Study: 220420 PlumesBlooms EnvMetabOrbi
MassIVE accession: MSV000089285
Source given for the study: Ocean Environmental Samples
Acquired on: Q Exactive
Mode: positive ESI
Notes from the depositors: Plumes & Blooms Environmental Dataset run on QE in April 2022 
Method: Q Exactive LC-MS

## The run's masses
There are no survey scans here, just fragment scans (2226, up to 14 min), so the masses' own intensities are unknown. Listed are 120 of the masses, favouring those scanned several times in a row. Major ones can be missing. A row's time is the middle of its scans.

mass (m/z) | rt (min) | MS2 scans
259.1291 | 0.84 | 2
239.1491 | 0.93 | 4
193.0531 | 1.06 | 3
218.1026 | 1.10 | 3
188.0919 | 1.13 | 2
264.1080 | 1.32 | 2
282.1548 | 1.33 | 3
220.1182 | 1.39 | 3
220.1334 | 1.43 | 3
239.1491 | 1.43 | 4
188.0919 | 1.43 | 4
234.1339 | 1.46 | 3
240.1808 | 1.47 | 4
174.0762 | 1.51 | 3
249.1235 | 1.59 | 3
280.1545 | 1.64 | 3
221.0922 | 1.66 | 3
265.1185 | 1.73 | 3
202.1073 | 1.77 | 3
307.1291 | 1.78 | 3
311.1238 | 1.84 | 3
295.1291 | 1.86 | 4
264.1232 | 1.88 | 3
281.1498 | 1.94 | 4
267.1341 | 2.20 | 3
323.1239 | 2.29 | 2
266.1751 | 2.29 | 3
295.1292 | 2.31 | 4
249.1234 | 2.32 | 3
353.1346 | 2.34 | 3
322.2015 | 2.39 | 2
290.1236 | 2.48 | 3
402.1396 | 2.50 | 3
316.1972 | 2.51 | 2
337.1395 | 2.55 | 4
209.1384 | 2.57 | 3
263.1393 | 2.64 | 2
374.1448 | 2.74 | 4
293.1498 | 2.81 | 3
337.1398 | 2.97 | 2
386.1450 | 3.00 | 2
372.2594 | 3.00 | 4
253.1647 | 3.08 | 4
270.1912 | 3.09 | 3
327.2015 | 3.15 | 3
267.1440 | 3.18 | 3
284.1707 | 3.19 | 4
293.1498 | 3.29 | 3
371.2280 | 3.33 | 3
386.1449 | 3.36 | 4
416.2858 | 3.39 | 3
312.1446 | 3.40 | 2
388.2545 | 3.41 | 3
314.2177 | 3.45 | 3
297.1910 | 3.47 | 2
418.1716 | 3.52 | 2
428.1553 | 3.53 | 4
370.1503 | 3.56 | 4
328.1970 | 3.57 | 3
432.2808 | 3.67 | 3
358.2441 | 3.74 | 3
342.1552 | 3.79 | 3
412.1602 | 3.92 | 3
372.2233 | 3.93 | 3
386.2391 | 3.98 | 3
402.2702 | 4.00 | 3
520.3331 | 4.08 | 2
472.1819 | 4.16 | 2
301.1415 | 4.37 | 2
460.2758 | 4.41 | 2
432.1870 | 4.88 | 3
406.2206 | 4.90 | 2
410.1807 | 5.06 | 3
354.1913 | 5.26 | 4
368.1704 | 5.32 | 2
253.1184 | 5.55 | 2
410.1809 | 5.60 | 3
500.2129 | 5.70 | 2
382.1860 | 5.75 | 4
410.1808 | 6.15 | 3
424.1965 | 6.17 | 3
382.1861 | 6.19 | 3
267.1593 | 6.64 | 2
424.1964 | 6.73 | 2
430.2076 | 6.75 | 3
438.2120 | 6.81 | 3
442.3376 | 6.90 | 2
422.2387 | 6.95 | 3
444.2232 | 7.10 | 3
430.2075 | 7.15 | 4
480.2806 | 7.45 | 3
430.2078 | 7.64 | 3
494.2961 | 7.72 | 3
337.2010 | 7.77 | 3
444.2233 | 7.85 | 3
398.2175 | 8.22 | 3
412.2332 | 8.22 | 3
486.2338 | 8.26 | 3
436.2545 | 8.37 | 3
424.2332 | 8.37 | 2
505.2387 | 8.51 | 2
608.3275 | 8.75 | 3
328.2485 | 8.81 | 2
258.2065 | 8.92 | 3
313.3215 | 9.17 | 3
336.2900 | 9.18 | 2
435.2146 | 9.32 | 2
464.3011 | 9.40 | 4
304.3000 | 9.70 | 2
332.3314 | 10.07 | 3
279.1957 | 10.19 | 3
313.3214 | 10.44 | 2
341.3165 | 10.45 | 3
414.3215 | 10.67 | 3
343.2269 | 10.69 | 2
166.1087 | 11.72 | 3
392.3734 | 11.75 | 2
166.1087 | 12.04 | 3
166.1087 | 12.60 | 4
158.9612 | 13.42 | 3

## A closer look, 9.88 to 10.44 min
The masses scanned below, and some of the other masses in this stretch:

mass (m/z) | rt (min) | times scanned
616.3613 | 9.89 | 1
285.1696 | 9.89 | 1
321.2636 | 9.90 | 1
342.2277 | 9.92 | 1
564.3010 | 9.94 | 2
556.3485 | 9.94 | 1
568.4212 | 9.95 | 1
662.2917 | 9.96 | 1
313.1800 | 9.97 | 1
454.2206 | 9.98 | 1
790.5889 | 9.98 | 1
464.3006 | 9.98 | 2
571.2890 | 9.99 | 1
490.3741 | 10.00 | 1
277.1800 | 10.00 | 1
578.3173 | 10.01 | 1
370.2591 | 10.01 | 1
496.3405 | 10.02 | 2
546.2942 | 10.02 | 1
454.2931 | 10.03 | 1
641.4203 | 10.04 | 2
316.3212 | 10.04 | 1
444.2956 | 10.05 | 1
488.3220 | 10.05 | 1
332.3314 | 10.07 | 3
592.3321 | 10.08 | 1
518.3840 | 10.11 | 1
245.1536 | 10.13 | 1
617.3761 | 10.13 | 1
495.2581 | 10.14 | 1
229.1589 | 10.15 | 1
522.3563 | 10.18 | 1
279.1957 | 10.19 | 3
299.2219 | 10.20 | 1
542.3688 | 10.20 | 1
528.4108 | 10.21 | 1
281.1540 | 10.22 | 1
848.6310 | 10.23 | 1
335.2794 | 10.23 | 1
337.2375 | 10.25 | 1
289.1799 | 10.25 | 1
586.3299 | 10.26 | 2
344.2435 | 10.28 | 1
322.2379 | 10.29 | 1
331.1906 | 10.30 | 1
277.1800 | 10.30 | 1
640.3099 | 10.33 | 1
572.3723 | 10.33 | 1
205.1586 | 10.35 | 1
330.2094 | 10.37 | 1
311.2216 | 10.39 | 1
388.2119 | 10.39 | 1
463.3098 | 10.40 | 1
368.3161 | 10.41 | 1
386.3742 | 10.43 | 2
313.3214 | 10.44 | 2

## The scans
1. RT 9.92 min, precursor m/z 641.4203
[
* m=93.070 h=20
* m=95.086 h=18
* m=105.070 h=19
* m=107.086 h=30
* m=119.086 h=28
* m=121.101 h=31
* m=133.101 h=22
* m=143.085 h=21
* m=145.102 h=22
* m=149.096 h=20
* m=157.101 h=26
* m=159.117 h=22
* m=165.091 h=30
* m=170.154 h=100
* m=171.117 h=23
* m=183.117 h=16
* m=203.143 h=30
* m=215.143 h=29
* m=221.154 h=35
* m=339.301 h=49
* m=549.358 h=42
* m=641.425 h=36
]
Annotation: Ion C42H57O5+, likely [M+H]+ of C42H56O5; structure open. This scan alone may not settle the call.
Structure candidates for C42H58O6 [M+H-H2O]+, most likely first:
- Fucoxanthin, CC(=O)OC1CC(C)(C)C(=C=CC(C)=CC=CC(C)=CC=CC=C(C)C=CC=C(C)C(=O)CC23OC2(C)CC(O)CC3(C)C)C(C)(O)C1 0.18
- none of these 0.82
Peak formulas, by exact mass:
- 93.070 C7H9+
- 95.086 C7H11+
- 105.070 C8H9+
- 107.086 C8H11+
- 119.086 C9H11+
- 121.101 C9H13+
- 133.101 C10H13+
- 143.085 C11H11+
- 145.102 C11H13+
- 149.096 C10H13O+
- 157.101 C12H13+
- 159.117 C12H15+
- 165.091 C10H13O2+
- 171.117 C13H15+
- 183.117 C14H15+
- 203.143 C14H19O+
- 215.143 C15H19O+
- 221.154 C14H21O2+
- 549.358 C35H49O5+ (loss of C7H8)
- 641.425 C42H57O5+ precursor

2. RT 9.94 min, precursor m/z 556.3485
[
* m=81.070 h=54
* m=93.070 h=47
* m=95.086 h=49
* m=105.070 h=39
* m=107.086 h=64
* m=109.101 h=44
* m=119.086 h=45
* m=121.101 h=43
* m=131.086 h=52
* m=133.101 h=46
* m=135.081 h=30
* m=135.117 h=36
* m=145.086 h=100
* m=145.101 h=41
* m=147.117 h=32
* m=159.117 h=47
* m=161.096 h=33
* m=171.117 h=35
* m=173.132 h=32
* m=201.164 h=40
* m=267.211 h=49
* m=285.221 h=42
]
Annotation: Ion C29H50NO9+, likely [M+NH4]+ of C29H46O9; structure open.
Peak formulas, by exact mass:
- 81.070 C6H9+
- 93.070 C7H9+
- 95.086 C7H11+
- 105.070 C8H9+
- 107.086 C8H11+
- 109.101 C8H13+
- 119.086 C9H11+
- 121.101 C9H13+
- 131.086 C10H11+
- 133.101 C10H13+
- 135.081 C9H11O+
- 135.117 C10H15+
- 145.086 C7H13O3+
- 145.101 C11H13+
- 147.117 C11H15+
- 159.117 C12H15+
- 161.096 C11H13O+
- 171.117 C13H15+
- 173.132 C13H17+
- 201.164 C15H21+
- 267.211 C20H27+
- 285.221 C20H29O+

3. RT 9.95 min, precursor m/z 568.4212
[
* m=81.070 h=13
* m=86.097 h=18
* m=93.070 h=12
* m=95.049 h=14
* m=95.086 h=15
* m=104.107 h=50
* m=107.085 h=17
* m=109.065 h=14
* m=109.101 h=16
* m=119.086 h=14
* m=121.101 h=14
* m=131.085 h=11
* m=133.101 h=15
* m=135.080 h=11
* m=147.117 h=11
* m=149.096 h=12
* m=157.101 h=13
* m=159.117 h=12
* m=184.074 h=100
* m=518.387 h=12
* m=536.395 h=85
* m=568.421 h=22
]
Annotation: Precursor loses CH4O to 536.395. Fragments with one fitting formula: 159.117 C12H15+, 157.101 C12H13+, 149.096 C10H13O+, 147.117 C11H15+, 135.080 C9H11O+, 133.101 C10H13+, 131.085 C10H11+, 121.101 C9H13+, 119.086 C9H11+, 109.101 C8H13+, 109.065 C7H9O+, 107.085 C8H11+, 104.107 C5H14NO+, 95.086 C7H11+, 95.049 C6H7O+, 93.070 C7H9+, 86.097 C5H12N+, 81.070 C6H9+. Often a marker: 104.107 (choline); isomers are possible. No formula scored well. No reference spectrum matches.

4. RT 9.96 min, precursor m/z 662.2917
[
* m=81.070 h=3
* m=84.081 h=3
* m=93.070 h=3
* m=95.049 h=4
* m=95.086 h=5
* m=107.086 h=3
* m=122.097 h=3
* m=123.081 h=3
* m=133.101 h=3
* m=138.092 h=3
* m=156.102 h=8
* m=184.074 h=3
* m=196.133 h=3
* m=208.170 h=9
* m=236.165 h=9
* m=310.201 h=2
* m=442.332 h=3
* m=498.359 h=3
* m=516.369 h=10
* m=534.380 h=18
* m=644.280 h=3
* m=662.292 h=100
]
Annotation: Fragments with one fitting formula: 156.102 C8H14NO2+, 138.092 C8H12NO+, 133.101 C10H13+, 123.081 C8H11O+, 122.097 C8H12N+, 107.086 C8H11+, 95.086 C7H11+, 95.049 C6H7O+, 93.070 C7H9+, 84.081 C5H10N+, 81.070 C6H9+. No formula scored well. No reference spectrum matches.

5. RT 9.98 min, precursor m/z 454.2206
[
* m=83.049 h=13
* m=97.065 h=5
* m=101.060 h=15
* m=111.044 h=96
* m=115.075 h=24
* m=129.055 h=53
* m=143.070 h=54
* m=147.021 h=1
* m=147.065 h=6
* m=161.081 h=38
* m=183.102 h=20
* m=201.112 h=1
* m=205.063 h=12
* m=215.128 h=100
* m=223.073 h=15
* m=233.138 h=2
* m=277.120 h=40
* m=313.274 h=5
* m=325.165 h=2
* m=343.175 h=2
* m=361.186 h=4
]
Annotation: Fragments with one fitting formula: 161.081 C7H13O4+, 147.065 C6H11O4+, 143.070 C7H11O3+, 129.055 C6H9O3+, 115.075 C6H11O2+, 111.044 C6H7O2+, 101.060 C5H9O2+, 83.049 C5H7O+. Tentative formulas, best first: C19H37NO9P+, score 0.27. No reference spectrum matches.

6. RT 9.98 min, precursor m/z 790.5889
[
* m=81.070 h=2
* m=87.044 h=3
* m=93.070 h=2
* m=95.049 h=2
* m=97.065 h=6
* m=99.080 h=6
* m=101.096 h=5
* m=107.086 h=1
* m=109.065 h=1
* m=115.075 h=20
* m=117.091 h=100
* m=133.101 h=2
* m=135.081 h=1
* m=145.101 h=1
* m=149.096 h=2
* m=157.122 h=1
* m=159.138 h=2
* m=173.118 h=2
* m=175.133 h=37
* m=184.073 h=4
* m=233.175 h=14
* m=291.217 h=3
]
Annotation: Likely CC(O)COC(C)COC(C)COC(C)COC(C)COC(C)COC(C)COC(C)COC(C)COC(C)COC(C)COC(C)COC(C)CO (C39H80O14, [M+NH4]+).
Structure candidates for C39H80O14 [M+NH4]+, most likely first:
- CC(O)COC(C)COC(C)COC(C)COC(C)COC(C)COC(C)COC(C)COC(C)COC(C)COC(C)COC(C)COC(C)CO 0.75
- none of these 0.25
Peak formulas, by exact mass:
- 97.065 C6H9O+
- 99.080 C6H11O+
- 101.096 C6H13O+
- 115.075 C6H11O2+
- 117.091 C6H13O2+
- 175.133 C9H19O3+
- 233.175 C12H25O4+

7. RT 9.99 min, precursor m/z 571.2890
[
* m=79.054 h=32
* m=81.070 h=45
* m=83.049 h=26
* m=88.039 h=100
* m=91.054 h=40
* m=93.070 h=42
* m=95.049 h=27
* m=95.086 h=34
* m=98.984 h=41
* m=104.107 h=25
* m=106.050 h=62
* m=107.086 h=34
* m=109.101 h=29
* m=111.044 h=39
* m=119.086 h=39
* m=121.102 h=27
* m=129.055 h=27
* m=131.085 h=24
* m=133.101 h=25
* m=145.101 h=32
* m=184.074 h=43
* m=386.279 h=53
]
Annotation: Fragments with one fitting formula: 145.101 C11H13+, 133.101 C10H13+, 131.085 C10H11+, 129.055 C6H9O3+, 121.102 C9H13+, 119.086 C9H11+, 111.044 C6H7O2+, 109.101 C8H13+, 107.086 C8H11+, 106.050 C3H8NO3+, 104.107 C5H14NO+, 95.086 C7H11+, 95.049 C6H7O+, 93.070 C7H9+, 91.054 C7H7+, 88.039 C3H6NO2+, 83.049 C5H7O+, 81.070 C6H9+, 79.054 C6H7+. Often a marker: 104.107 (choline), 91.054 (benzyl or tropylium); isomers are possible. No formula scored well. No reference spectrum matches.

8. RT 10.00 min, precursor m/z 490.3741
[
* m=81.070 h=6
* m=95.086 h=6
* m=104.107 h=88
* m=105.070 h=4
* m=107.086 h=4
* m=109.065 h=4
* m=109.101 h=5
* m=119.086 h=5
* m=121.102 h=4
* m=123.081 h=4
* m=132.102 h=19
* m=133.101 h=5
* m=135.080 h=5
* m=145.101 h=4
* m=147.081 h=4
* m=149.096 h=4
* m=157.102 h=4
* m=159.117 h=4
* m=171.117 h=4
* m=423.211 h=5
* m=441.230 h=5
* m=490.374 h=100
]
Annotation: [M+H]+ of C26H51NO7; a weak lead is LDGCC 16:0, CCCCCCCCCCCCCCCC(=O)OCC(O)COC(OCC[N+](C)(C)C)C(=O)[O-] or something close to it.
Peak formulas, by exact mass:
- 81.070 C6H9+
- 95.086 C7H11+
- 104.107 C5H14NO+
- 105.070 C8H9+
- 107.086 C8H11+
- 109.065 C7H9O+
- 109.101 C8H13+
- 119.086 C9H11+
- 121.102 C9H13+
- 123.081 C8H11O+
- 132.102 C6H14NO2+
- 133.101 C10H13+
- 135.080 C9H11O+
- 145.101 C11H13+
- 147.081 C10H11O+
- 149.096 C10H13O+
- 157.102 C12H13+
- 159.117 C12H15+
- 171.117 C13H15+
- 490.374 C26H52NO7+ precursor

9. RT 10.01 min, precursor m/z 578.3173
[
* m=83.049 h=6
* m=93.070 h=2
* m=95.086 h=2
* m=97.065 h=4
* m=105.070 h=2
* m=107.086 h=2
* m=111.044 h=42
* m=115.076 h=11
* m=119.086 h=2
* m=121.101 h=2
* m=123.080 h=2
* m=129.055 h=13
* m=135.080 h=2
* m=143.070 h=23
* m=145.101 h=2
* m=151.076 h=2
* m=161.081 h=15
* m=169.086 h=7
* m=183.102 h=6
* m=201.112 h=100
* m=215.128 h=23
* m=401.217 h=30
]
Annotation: Ion C27H48NO12+, likely [M+NH4]+ of C27H44O12; structure open.
Structure candidates for C27H44O12 [M+NH4]+, most likely first:
- COC(=O)CCCCC(=O)OCCCCOC(=O)CCCCC(=O)OCCCCOC(=O)CCCCC(=O)O (in silico) 0.15
- none of these 0.85
Peak formulas, by exact mass:
- 83.049 C5H7O+
- 97.065 C6H9O+
- 111.044 C6H7O2+
- 115.076 C6H11O2+
- 129.055 C6H9O3+
- 143.070 C7H11O3+
- 161.081 C7H13O4+
- 169.086 C9H13O3+
- 183.102 C10H15O3+
- 201.112 C10H17O4+
- 215.128 C11H19O4+
- 401.217 C20H33O8+

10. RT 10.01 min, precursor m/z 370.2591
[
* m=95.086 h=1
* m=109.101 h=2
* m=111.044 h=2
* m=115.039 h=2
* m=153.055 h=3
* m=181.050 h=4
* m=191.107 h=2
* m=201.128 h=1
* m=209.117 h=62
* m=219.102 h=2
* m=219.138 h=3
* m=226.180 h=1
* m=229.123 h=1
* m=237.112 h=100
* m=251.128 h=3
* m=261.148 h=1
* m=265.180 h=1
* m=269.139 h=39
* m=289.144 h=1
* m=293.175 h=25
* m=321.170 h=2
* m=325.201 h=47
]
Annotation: Ion formula probably C20H36NO5+.
Peak formulas, by exact mass:
- 209.117 C12H17O3+
- 269.139 C14H21O5+
- 293.175 C17H25O4+
- 325.201 C18H29O5+ (loss of C2H7N)

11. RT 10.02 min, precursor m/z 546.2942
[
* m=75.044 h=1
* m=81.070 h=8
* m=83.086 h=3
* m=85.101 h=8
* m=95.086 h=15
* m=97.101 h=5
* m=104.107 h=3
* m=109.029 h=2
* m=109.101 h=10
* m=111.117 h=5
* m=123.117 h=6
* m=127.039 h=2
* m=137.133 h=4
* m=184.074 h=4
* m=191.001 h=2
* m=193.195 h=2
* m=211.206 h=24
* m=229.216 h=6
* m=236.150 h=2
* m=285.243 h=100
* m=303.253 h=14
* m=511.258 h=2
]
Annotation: Tentatively the lipid SQMG 14:0 (C23H44O11S, [M+NH4]+).
Peak formulas, by exact mass:
- 81.070 C6H9+
- 85.101 C6H13+
- 95.086 C7H11+
- 97.101 C7H13+
- 109.101 C8H13+
- 111.117 C8H15+
- 123.117 C9H15+
- 211.206 C14H27O+
- 229.216 C14H29O2+
- 285.243 C17H33O3+
- 303.253 C17H35O4+

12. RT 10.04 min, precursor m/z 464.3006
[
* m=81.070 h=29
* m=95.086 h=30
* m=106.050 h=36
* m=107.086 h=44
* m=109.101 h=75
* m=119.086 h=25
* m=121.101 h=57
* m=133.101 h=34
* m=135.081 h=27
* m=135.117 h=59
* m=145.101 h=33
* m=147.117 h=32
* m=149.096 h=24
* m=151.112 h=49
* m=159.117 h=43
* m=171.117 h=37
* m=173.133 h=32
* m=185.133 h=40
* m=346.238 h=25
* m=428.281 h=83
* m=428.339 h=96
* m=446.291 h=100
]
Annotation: Ion C26H42NO6+, likely [M+H]+ of C26H41NO6; structure open.
Peak formulas, by exact mass:
- 81.070 C6H9+
- 95.086 C7H11+
- 106.050 C3H8NO3+
- 107.086 C8H11+
- 109.101 C8H13+
- 119.086 C9H11+
- 121.101 C9H13+
- 133.101 C10H13+
- 135.081 C9H11O+
- 135.117 C10H15+
- 145.101 C11H13+
- 147.117 C11H15+
- 149.096 C10H13O+
- 151.112 C10H15O+
- 159.117 C12H15+
- 171.117 C13H15+
- 173.133 C13H17+
- 185.133 C14H17+
- 346.238 C21H32NO3+
- 428.281 C26H38NO4+ (loss of 2 H2O)
- 446.291 C26H40NO5+ (loss of H2O)

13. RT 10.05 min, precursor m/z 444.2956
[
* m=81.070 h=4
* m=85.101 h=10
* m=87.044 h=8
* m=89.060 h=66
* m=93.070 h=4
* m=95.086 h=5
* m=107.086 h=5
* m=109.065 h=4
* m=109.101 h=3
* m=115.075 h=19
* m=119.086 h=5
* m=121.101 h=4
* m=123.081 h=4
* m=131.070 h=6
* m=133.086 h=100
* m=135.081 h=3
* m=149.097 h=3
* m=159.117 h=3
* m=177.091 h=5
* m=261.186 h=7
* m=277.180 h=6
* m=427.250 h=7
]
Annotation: Ion formula probably C23H42NO7+. This scan alone may not settle the call.
Peak formulas, by exact mass:
- 81.070 C6H9+
- 85.101 C6H13+
- 87.044 C4H7O2+
- 89.060 C4H9O2+
- 93.070 C7H9+
- 95.086 C7H11+
- 107.086 C8H11+
- 115.075 C6H11O2+
- 119.086 C9H11+
- 121.101 C9H13+
- 131.070 C6H11O3+
- 133.086 C6H13O3+
- 177.091 C11H13O2+

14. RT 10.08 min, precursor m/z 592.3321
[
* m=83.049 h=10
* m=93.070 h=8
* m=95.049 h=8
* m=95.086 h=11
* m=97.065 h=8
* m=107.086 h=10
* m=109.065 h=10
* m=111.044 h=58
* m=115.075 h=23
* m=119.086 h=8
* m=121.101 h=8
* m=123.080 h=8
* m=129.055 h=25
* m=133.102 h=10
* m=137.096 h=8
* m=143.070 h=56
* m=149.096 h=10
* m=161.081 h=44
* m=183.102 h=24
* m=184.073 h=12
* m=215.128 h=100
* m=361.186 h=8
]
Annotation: Ion C28H50NO12+, likely [M+NH4]+ of C28H46O12; structure open.
Peak formulas, by exact mass:
- 83.049 C5H7O+
- 93.070 C7H9+
- 95.049 C6H7O+
- 95.086 C7H11+
- 97.065 C6H9O+
- 107.086 C8H11+
- 109.065 C7H9O+
- 111.044 C6H7O2+
- 115.075 C6H11O2+
- 119.086 C9H11+
- 121.101 C9H13+
- 123.080 C8H11O+
- 129.055 C6H9O3+
- 133.102 C10H13+
- 137.096 C9H13O+
- 143.070 C7H11O3+
- 149.096 C10H13O+
- 161.081 C7H13O4+
- 183.102 C10H15O3+
- 215.128 C11H19O4+
- 361.186 C17H29O8+

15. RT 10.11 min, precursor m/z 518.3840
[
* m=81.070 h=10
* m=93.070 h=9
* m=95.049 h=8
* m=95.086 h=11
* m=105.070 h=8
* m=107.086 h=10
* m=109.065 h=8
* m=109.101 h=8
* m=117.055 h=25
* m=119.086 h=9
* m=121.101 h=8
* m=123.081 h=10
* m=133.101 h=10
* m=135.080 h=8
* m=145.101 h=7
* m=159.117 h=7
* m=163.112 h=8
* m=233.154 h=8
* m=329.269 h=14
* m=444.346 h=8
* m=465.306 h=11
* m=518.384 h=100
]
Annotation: Composition C31H52NO5+; not identified further.
Peak formulas, by exact mass:
- 81.070 C6H9+
- 93.070 C7H9+
- 95.049 C6H7O+
- 95.086 C7H11+
- 105.070 C8H9+
- 107.086 C8H11+
- 109.065 C7H9O+
- 109.101 C8H13+
- 117.055 C5H9O3+
- 119.086 C9H11+
- 121.101 C9H13+
- 123.081 C8H11O+
- 133.101 C10H13+
- 135.080 C9H11O+
- 145.101 C11H13+
- 159.117 C12H15+
- 163.112 C11H15O+
- 233.154 C15H21O2+
- 329.269 C19H37O4+
- 518.384 C31H52NO5+ precursor

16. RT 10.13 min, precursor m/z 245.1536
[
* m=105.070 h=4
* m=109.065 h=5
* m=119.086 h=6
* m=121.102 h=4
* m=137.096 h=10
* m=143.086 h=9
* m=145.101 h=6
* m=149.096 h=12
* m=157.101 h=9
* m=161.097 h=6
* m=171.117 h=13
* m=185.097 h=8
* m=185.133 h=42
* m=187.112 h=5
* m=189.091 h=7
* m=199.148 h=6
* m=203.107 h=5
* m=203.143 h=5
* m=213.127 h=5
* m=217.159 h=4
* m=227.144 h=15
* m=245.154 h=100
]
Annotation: Composition C16H21O2+; not identified further.
Peak formulas, by exact mass:
- 105.070 C8H9+
- 109.065 C7H9O+
- 119.086 C9H11+
- 121.102 C9H13+
- 137.096 C9H13O+
- 143.086 C11H11+
- 145.101 C11H13+
- 149.096 C10H13O+ (loss of C6H8O)
- 157.101 C12H13+ (loss of C4H8O2)
- 161.097 C11H13O+ (loss of C5H8O)
- 171.117 C13H15+ (loss of C3H6O2)
- 185.097 C13H13O+ (loss of C3H8O)
- 185.133 C14H17+ (loss of C2H4O2)
- 187.112 C13H15O+ (loss of C3H6O)
- 189.091 C12H13O2+ (loss of C4H8)
- 199.148 C15H19+ (loss of CH2O2)
- 203.107 C13H15O2+ (loss of C3H6)
- 203.143 C14H19O+ (loss of C2H2O)
- 213.127 C15H17O+ (loss of CH4O)
- 217.159 C15H21O+ (loss of CO)
- 227.144 C16H19O+ (loss of H2O)
- 245.154 C16H21O2+ precursor

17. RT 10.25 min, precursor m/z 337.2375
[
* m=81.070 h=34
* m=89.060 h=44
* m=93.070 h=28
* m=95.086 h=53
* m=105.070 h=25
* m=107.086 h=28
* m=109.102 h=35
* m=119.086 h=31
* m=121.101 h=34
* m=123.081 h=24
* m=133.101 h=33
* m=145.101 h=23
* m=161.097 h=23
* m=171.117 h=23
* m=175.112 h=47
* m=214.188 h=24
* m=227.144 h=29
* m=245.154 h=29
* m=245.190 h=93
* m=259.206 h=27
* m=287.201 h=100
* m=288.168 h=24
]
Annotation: Ion C20H33O4+, likely [M+H]+ of C20H32O4; structure open.
Peak formulas, by exact mass:
- 81.070 C6H9+
- 93.070 C7H9+
- 95.086 C7H11+
- 105.070 C8H9+
- 107.086 C8H11+
- 109.102 C8H13+
- 119.086 C9H11+
- 121.101 C9H13+
- 123.081 C8H11O+
- 133.101 C10H13+
- 145.101 C11H13+
- 161.097 C11H13O+
- 171.117 C13H15+
- 175.112 C12H15O+
- 245.190 C17H25O+ (loss of C3H8O3)
- 259.206 C18H27O+ (loss of C2H6O3)
- 287.201 C19H27O2+

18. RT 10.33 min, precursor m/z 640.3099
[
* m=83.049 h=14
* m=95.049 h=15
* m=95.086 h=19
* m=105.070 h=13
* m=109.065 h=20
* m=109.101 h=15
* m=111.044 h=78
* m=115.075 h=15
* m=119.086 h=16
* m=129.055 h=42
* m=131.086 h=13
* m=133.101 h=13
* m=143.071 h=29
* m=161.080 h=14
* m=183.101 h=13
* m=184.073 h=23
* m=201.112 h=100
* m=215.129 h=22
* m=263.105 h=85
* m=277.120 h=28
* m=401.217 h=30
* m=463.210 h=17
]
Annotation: Fragments with one fitting formula: 143.071 C7H11O3+, 133.101 C10H13+, 131.086 C10H11+, 129.055 C6H9O3+, 119.086 C9H11+, 115.075 C6H11O2+, 111.044 C6H7O2+, 109.101 C8H13+, 109.065 C7H9O+, 105.070 C8H9+, 95.086 C7H11+, 95.049 C6H7O+, 83.049 C5H7O+. Tentative formulas, best first: C28H51NO13P+, score 0.37; C33H47NNaO10+, score 0.10. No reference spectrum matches.

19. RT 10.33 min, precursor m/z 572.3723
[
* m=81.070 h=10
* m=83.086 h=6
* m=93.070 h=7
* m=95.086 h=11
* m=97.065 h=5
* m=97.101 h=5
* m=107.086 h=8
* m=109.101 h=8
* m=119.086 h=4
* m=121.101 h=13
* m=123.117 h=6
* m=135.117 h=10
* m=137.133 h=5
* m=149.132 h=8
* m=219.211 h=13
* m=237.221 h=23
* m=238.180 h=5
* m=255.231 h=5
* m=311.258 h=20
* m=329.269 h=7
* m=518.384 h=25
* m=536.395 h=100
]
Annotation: Precursor loses HCl to 536.395. Fragments with one fitting formula: 149.132 C11H17+, 135.117 C10H15+, 123.117 C9H15+, 121.101 C9H13+, 109.101 C8H13+, 107.086 C8H11+, 97.101 C7H13+, 95.086 C7H11+, 93.070 C7H9+, 83.086 C6H11+, 81.070 C6H9+. No formula scored well. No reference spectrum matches.

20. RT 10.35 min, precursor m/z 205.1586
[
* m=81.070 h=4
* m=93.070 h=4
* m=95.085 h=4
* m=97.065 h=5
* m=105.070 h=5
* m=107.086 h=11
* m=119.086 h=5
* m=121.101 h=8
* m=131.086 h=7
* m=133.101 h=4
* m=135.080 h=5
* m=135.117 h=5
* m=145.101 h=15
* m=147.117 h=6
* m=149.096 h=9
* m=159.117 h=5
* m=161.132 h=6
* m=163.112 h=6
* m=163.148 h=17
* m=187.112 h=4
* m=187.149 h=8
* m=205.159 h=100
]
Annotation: Composition C14H21O+; not identified further.
Peak formulas, by exact mass:
- 81.070 C6H9+
- 93.070 C7H9+
- 95.085 C7H11+
- 97.065 C6H9O+
- 105.070 C8H9+
- 107.086 C8H11+ (loss of C6H10O)
- 119.086 C9H11+ (loss of C5H10O)
- 121.101 C9H13+ (loss of C5H8O)
- 131.086 C10H11+ (loss of C4H10O)
- 133.101 C10H13+ (loss of C4H8O)
- 135.080 C9H11O+ (loss of C5H10)
- 135.117 C10H15+ (loss of C4H6O)
- 145.101 C11H13+ (loss of C3H8O)
- 147.117 C11H15+ (loss of C3H6O)
- 149.096 C10H13O+ (loss of C4H8)
- 159.117 C12H15+ (loss of C2H6O)
- 161.132 C12H17+ (loss of C2H4O)
- 163.112 C11H15O+ (loss of C3H6)
- 163.148 C12H19+ (loss of C2H2O)
- 187.149 C14H19+ (loss of H2O)
- 205.159 C14H21O+ precursor

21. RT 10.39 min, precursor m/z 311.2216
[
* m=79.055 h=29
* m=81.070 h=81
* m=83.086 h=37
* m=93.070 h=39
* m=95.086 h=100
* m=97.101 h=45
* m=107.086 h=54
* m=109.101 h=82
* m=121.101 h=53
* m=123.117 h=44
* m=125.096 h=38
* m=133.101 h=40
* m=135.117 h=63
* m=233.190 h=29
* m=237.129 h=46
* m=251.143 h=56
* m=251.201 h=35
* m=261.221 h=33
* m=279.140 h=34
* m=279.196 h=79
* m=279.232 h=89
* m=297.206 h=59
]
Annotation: Composition C18H31O4+; not identified further.
Peak formulas, by exact mass:
- 79.055 C6H7+
- 81.070 C6H9+
- 83.086 C6H11+
- 93.070 C7H9+
- 95.086 C7H11+
- 97.101 C7H13+
- 107.086 C8H11+
- 109.101 C8H13+
- 121.101 C9H13+
- 123.117 C9H15+
- 125.096 C8H13O+
- 133.101 C10H13+
- 135.117 C10H15+
- 233.190 C16H25O+ (loss of C2H6O3)
- 251.201 C16H27O2+ (loss of C2H4O2)
- 279.196 C17H27O3+ (loss of CH4O)
- 297.206 C17H29O4+ (loss of CH2)

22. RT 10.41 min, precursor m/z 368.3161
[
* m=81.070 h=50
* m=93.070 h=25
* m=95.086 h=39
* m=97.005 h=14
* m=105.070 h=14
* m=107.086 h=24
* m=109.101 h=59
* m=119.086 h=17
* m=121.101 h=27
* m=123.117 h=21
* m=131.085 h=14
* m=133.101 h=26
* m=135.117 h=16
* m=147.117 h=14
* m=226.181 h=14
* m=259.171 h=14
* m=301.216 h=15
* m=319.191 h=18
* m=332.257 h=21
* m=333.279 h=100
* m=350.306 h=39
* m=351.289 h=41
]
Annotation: Composition C22H42NO3+; not identified further.
Peak formulas, by exact mass:
- 81.070 C6H9+
- 93.070 C7H9+
- 95.086 C7H11+
- 105.070 C8H9+
- 107.086 C8H11+
- 109.101 C8H13+
- 119.086 C9H11+
- 121.101 C9H13+
- 123.117 C9H15+
- 131.085 C10H11+
- 133.101 C10H13+
- 135.117 C10H15+
- 147.117 C11H15+
- 226.181 C13H24NO2+
- 333.279 C22H37O2+ (loss of H2O + NH3)
- 350.306 C22H40NO2+ (loss of H2O)
- 351.289 C22H39O3+ (loss of NH3)

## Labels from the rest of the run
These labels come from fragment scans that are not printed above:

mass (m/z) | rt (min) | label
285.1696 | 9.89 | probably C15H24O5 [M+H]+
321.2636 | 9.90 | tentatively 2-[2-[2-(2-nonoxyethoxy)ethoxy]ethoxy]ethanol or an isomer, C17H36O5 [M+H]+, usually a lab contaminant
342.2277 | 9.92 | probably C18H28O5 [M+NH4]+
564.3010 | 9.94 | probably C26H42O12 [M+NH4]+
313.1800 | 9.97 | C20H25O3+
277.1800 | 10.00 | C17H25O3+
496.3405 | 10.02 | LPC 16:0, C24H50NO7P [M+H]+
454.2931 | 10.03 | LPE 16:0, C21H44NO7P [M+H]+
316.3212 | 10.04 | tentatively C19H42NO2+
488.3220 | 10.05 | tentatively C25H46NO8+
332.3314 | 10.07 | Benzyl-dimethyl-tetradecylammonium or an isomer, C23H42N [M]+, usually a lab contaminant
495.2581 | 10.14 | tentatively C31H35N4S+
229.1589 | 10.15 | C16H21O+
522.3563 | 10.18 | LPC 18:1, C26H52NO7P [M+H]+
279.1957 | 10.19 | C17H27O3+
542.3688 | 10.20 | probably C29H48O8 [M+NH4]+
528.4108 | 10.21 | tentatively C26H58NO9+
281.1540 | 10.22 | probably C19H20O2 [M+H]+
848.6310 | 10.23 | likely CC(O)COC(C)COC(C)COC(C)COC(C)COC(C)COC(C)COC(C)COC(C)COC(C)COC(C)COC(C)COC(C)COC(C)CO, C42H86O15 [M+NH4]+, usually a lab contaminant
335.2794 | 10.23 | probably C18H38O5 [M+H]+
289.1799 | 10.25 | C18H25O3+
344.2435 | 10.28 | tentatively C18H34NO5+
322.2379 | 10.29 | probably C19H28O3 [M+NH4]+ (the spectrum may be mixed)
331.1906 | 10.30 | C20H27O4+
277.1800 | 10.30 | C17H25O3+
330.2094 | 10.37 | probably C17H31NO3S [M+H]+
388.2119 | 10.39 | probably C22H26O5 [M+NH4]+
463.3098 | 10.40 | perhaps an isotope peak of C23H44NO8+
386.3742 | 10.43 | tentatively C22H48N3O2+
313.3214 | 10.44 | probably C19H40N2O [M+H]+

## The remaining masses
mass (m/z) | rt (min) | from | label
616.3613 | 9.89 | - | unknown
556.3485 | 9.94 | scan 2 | probably C29H46O9 [M+NH4]+
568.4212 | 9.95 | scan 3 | unknown
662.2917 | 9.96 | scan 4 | unknown
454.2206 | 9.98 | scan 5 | unknown
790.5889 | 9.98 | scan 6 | likely CC(O)COC(C)COC(C)COC(C)COC(C)COC(C)COC(C)COC(C)COC(C)COC(C)COC(C)COC(C)COC(C)CO, C39H80O14 [M+NH4]+, usually a lab contaminant
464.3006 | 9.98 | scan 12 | probably C26H41NO6 [M+H]+
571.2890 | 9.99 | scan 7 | unknown
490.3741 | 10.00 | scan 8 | tentatively LDGCC 16:0 or an isomer, C26H51NO7 [M+H]+
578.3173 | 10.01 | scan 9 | probably C27H44O12 [M+NH4]+
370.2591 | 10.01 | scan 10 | tentatively C20H36NO5+
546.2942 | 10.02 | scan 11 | tentatively SQMG 14:0, C23H44O11S [M+NH4]+
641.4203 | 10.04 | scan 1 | probably C42H56O5 [M+H]+
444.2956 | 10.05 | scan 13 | tentatively C23H42NO7+
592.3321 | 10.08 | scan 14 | probably C28H46O12 [M+NH4]+
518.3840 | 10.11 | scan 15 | C31H52NO5+
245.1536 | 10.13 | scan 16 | C16H21O2+
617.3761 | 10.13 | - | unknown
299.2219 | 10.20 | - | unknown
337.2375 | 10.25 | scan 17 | probably C20H32O4 [M+H]+
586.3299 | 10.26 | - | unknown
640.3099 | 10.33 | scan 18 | unknown
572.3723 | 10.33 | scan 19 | unknown
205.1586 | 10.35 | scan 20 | C14H21O+
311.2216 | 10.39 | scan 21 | C18H31O4+
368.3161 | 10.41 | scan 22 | C22H42NO3+